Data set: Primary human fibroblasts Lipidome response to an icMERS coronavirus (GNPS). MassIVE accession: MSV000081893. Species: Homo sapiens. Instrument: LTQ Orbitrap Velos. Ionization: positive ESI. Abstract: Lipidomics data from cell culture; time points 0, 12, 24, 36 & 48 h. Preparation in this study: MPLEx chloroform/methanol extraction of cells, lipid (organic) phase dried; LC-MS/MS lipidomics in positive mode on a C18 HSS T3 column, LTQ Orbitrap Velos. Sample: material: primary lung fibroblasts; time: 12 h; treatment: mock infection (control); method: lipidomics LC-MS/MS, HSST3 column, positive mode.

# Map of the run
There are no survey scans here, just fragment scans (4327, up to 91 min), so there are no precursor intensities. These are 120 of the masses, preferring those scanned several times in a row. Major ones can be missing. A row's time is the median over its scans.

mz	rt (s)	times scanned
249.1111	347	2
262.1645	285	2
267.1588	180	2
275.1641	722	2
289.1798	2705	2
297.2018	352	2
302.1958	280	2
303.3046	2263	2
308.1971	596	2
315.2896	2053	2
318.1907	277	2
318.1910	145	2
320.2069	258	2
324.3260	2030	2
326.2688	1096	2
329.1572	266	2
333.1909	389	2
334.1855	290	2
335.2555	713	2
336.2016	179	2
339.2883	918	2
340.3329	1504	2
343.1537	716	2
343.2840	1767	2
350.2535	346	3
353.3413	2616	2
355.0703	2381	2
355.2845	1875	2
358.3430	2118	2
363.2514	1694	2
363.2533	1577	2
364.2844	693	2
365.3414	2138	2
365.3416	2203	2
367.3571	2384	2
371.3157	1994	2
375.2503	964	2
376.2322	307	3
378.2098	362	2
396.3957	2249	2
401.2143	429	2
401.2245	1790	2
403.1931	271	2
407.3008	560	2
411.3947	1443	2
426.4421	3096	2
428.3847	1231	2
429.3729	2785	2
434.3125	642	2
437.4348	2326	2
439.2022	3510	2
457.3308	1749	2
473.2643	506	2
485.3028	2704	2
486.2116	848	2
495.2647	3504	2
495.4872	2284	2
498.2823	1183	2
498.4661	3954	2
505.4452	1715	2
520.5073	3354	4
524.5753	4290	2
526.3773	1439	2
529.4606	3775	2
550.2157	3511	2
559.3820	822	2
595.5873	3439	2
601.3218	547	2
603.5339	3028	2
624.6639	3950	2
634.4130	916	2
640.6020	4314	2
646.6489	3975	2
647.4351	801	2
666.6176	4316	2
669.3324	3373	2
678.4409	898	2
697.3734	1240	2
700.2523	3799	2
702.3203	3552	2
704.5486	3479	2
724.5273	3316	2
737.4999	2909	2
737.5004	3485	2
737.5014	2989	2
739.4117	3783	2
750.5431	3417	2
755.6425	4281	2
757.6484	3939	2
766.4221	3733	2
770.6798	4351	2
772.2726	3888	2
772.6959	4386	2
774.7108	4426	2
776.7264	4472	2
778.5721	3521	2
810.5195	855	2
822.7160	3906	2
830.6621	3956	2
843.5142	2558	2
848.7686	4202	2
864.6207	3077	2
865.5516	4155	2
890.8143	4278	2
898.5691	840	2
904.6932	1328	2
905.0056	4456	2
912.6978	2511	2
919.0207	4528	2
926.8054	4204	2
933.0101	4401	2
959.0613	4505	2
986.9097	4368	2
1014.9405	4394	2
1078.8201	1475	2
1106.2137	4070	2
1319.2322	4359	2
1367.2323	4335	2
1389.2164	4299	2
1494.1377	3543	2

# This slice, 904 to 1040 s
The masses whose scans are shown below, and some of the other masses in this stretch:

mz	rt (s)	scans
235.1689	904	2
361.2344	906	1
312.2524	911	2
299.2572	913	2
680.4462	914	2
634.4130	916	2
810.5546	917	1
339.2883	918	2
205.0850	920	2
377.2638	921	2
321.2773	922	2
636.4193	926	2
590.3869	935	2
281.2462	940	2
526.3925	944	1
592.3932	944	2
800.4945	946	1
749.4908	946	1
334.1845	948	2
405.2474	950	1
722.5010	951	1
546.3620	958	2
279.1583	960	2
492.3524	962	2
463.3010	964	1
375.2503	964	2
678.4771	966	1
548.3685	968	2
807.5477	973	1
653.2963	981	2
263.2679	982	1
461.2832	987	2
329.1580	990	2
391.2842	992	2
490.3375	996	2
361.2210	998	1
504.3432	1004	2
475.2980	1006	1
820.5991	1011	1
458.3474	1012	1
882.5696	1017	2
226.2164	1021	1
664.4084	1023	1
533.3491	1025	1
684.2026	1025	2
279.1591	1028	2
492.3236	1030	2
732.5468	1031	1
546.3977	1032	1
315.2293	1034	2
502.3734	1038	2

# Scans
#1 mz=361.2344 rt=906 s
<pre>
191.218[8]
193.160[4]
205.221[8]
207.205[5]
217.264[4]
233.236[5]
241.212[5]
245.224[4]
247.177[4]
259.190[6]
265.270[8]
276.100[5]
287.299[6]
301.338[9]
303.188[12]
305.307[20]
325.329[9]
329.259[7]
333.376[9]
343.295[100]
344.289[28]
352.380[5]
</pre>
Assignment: Ion formula probably C20H34NaO4+. Another ion of the same compound would help confirm this.

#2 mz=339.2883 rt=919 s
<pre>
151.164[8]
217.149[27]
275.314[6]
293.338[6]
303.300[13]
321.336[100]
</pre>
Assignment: Composition C21H39O3+; not identified further. This scan alone may not settle the call. Much of the strong signal is not assigned to this ion.

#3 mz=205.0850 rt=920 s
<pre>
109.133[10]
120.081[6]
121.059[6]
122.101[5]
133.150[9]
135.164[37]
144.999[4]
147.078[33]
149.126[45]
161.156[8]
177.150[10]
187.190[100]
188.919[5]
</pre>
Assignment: Composition C12H13O3+; not identified further. This scan alone may not settle the call. Much of the strong signal is not assigned to this ion.

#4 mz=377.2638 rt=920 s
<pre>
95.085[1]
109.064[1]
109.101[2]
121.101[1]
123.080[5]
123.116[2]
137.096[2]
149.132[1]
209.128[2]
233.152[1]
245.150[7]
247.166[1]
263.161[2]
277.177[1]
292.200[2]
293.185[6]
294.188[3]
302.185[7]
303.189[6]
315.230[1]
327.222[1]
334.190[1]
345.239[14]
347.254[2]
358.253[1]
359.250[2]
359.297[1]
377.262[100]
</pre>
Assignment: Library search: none. Tentative formulas, best first: C18H37N2O6+ 0.49. Precursor loses CH2O to 347.254, CH4O to 345.239. Small ions: 123.116 C9H15+, 121.101 C9H13+, 109.101 C8H13+, 95.085 C7H11+.

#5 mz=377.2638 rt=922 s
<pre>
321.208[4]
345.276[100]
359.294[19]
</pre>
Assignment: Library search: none. Tentative formulas, best first: C18H37N2O6+ 0.19.

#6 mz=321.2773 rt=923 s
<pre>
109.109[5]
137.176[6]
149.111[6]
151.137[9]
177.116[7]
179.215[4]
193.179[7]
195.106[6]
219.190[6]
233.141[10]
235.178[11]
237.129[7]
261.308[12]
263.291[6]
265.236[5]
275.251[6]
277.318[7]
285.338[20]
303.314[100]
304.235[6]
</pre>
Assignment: Composition C21H37O2+; not identified further. This scan alone may not settle the call. Much of the strong signal is not assigned to this ion.

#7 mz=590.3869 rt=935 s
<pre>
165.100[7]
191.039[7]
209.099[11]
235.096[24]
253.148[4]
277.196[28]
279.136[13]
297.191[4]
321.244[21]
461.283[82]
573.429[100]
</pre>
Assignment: Composition C30H56NO10+; not identified further. This scan alone may not settle the call. Much of the strong signal is not assigned to this ion.

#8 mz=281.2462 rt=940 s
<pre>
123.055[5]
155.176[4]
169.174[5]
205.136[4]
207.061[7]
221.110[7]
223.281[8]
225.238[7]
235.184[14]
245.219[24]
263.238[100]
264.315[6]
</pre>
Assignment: Ion formula probably C18H33O2+. Confidence 0.59.
Peak assignments: 263.238: C18H31O+ loss of H2O

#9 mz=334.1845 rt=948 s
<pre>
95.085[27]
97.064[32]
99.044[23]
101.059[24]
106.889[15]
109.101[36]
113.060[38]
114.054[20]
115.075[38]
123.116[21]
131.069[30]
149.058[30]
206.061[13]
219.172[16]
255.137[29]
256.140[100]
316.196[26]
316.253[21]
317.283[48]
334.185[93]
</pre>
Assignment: Ion formula probably C15H28NO7+. This spectrum alone may not be enough to confirm it. Confidence 0.80.
Peak assignments: 334.185: precursor; 256.140: C9H22NO7+ loss of C6H6; 149.058: C9H9O2+; 131.069: C6H11O3+; 123.116: C9H15+; 115.075: C6H11O2+; 113.060: C6H9O2+; 109.101: C8H13+; 101.059: C5H9O2+; 99.044: C5H7O2+; 97.064: C6H9O+; 95.085: C7H11+

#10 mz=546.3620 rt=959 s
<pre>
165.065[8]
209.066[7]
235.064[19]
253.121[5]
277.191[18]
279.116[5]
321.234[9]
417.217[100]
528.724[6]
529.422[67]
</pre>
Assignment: Ion formula probably C28H52NO9+. This scan alone may not settle the call. Much of the strong signal is not assigned to this ion.

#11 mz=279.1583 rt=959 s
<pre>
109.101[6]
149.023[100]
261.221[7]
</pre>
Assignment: Ion C16H23O4+, likely [M+H]+ of C16H22O4; structure open. Confidence 0.94.
Peak assignments: 149.023: C8H5O3+; 109.101: C8H13+

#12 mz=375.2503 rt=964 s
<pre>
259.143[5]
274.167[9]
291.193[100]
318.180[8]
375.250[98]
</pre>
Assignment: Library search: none. Formula: undetermined.

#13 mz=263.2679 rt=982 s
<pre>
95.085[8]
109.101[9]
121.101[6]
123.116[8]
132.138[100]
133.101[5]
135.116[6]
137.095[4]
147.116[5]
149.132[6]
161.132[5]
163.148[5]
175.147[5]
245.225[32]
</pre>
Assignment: Ion formula probably C14H35N2O2+. Confidence 0.74.
Peak assignments: 135.116: C10H15+; 132.138: C7H18NO+; 123.116: C9H15+; 121.101: C9H13+; 109.101: C8H13+; 95.085: C7H11+

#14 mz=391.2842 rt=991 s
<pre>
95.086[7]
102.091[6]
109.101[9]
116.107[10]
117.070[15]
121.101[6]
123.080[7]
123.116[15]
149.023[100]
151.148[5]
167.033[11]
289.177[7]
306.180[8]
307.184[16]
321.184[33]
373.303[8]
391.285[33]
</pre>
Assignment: Ion C24H39O4+, likely [M+H]+ of C24H38O4; structure open. Confidence 0.77.
Peak assignments: 391.285: precursor; 167.033: C8H7O4+; 151.148: C11H19+; 149.023: C8H5O3+; 123.116: C9H15+; 123.080: C8H11O+; 121.101: C9H13+; 117.070: C9H9+; 109.101: C8H13+; 95.086: C7H11+
Possible structures for C24H38O4 [M+H]+ (probability): 0.04 CCCCCCCCCCOC(=O)c1ccccc1C(=O)OC(CC)C(C)C; 0.04 Di-n-2-propylpentylphthalate, CCCC(CCC)COC(=O)c1ccccc1C(=O)OCC(CCC)CCC; 0.03 CCCCCCCCCCOC(=O)c1ccccc1C(=O)OC(C)C(C)(C)C; 0.89 none of these

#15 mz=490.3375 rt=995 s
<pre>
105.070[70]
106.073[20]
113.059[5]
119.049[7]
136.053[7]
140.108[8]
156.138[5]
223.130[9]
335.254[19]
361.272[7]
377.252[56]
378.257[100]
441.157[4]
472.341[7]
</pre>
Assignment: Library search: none. Formula: undetermined. Small ions: 140.108 C8H14NO+, 105.070 C8H9+.

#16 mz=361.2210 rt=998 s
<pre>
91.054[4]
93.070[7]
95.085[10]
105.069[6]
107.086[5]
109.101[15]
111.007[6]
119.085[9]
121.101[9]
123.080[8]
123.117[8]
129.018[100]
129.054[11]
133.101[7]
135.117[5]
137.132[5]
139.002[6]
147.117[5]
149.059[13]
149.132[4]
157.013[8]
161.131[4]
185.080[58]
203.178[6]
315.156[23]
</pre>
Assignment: [M+H]+ of C18H32O7; probably Tributyl citrate, CCCCOC(=O)CC(O)(CC(=O)OCCCC)C(=O)OCCCC or a near isomer. Confidence 0.78.
Peak assignments: 203.178: C15H23+; 185.080: C9H13O4+; 161.131: C12H17+; 157.013: C6H5O5+; 149.132: C11H17+; 149.059: C9H9O2+; 147.117: C11H15+; 137.132: C10H17+; 135.117: C10H15+; 133.101: C10H13+; 129.054: C6H9O3+; 129.018: C5H5O4+; 123.117: C9H15+; 123.080: C8H11O+; 121.101: C9H13+; 119.085: C9H11+; 111.007: C5H3O3+; 109.101: C8H13+; 107.086: C8H11+; 105.069: C8H9+; 95.085: C7H11+; 93.070: C7H9+; 91.054: C7H7+
Possible structures for C18H32O7 [M+H]+ (probability): 0.43 Tributyl citrate, CCCCOC(=O)CC(O)(CC(=O)OCCCC)C(=O)OCCCC; 0.11 tris(2-methylpropyl) 2-hydroxypropane-1,2,3-tricarboxylate, CC(C)COC(=O)CC(O)(CC(=O)OCC(C)C)C(=O)OCC(C)C; 0.07 5-hexoxy-3-hexoxycarbonyl-3-hydroxy-5-oxopentanoic acid, CCCCCCOC(=O)CC(O)(CC(=O)O)C(=O)OCCCCCC; 0.06 CCCCCCOC(=O)CC(O)(CC(=O)OCCCCCC)C(=O)O; 0.05 tributyl 1-hydroxypropane-1,2,3-tricarboxylate, CCCCOC(=O)CC(C(=O)OCCCC)C(O)C(=O)OCCCC; 0.28 none of these

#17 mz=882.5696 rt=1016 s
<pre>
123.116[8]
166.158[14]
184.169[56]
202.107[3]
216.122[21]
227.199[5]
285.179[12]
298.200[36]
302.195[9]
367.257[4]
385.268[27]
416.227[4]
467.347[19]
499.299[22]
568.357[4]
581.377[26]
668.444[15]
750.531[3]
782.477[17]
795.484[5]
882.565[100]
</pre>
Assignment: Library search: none. Formula: undetermined. Small ions: 166.158 C11H20N+, 123.116 C9H15+.

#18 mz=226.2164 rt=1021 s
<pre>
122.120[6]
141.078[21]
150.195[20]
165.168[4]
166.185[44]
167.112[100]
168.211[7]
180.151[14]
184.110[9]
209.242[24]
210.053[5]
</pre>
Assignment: Ion formula probably C14H28NO+. Much of the strong signal is not assigned to this ion.

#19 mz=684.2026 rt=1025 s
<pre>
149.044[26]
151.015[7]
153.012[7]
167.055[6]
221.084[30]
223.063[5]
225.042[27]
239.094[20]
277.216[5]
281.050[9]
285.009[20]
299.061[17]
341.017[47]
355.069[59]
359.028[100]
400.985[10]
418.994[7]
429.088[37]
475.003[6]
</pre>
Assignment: Likely siloxane background ion. Confidence 0.95.

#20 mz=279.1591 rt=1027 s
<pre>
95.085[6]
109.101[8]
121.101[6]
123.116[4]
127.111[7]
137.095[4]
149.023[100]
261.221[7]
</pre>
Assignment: Ion C16H23O4+, likely [M+H]+ of C16H22O4; structure open. Confidence 0.93.
Peak assignments: 149.023: C8H5O3+; 137.095: C9H13O+; 127.111: C8H15O+; 123.116: C9H15+; 121.101: C9H13+; 109.101: C8H13+; 95.085: C7H11+

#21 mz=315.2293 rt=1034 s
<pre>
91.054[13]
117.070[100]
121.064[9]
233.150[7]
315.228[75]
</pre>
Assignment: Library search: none. Tentative formulas, best first: C19H32NaO2+ 0.54; C21H31O2+ 0.13; C16H31N2O4+ 0.10. The first would be C19H32O2 as [M+Na]+. If C19H32NaO2+: fragments: 233.150 C13H22NaO2+, 121.064 C8H9O+, 117.070 C9H9+, 91.054 C7H7+.

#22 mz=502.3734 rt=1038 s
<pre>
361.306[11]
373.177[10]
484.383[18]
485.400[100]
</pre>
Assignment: Composition C27H52NO7+; not identified further. This scan alone may not settle the call. Much of the strong signal is not assigned to this ion.

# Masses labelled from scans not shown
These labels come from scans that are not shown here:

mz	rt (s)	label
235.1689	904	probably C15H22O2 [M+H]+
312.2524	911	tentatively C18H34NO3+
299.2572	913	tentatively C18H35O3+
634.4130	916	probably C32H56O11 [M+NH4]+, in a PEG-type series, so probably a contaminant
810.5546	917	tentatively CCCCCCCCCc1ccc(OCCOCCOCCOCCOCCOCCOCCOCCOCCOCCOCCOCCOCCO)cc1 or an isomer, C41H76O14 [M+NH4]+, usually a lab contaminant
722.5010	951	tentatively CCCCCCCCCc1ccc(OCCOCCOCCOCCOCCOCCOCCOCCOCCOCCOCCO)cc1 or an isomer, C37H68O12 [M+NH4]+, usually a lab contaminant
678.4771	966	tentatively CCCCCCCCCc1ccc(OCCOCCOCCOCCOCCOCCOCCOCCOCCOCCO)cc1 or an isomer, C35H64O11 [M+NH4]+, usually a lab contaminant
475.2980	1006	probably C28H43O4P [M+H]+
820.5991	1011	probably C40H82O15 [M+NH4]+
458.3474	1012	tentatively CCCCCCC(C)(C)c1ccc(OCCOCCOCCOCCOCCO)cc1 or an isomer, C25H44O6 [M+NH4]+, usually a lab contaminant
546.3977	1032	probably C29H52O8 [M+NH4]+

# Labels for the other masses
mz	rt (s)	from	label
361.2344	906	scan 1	tentatively C20H34NaO4+
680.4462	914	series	probably an ethoxylated polymer, one of a series 44.026 Da apart in neutral mass
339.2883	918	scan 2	probably C21H39O3+ (the spectrum may be mixed)
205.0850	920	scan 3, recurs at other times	probably C12H13O3+ (the spectrum may be mixed) (perhaps background, or a peak's tail)
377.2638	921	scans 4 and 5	no label
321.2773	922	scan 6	probably C21H37O2+ (the spectrum may be mixed)
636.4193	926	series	probably an ethoxylated polymer, one of a series 44.026 Da apart in neutral mass
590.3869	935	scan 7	probably C30H56NO10+ (the spectrum may be mixed), in a PEG-type series, so probably a contaminant
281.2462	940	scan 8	tentatively C18H33O2+
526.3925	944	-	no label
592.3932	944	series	probably an ethoxylated polymer, one of a series 44.026 Da apart in neutral mass
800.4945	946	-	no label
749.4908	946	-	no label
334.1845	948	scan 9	tentatively C15H28NO7+
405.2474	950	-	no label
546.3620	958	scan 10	tentatively C28H52NO9+ (the spectrum may be mixed), in a PEG-type series, so probably a contaminant
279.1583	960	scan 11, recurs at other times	probably C16H22O4 [M+H]+ (perhaps background, or a peak's tail)
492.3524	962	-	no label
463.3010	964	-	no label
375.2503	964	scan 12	no label
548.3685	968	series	probably an ethoxylated polymer, one of a series 44.026 Da apart in neutral mass
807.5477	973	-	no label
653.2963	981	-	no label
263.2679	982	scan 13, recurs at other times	tentatively C14H35N2O2+ (perhaps background, or a peak's tail)
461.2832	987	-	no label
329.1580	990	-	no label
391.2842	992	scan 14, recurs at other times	probably C24H38O4 [M+H]+ (perhaps background, or a peak's tail)
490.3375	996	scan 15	no label
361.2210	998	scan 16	likely Tributyl citrate or an isomer, C18H32O7 [M+H]+, usually a lab contaminant
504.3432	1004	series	probably an ethoxylated polymer, one of a series 44.026 Da apart in neutral mass
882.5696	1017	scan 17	no label
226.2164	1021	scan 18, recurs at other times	tentatively C14H28NO+ (the spectrum may be mixed) (perhaps background, or a peak's tail)
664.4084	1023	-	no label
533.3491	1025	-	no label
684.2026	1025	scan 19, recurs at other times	probably a siloxane background ion (perhaps background, or a peak's tail)
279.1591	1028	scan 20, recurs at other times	probably C16H22O4 [M+H]+ (perhaps background, or a peak's tail)
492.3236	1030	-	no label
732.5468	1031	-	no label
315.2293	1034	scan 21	no label
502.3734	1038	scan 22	probably C27H52NO7+ (the spectrum may be mixed)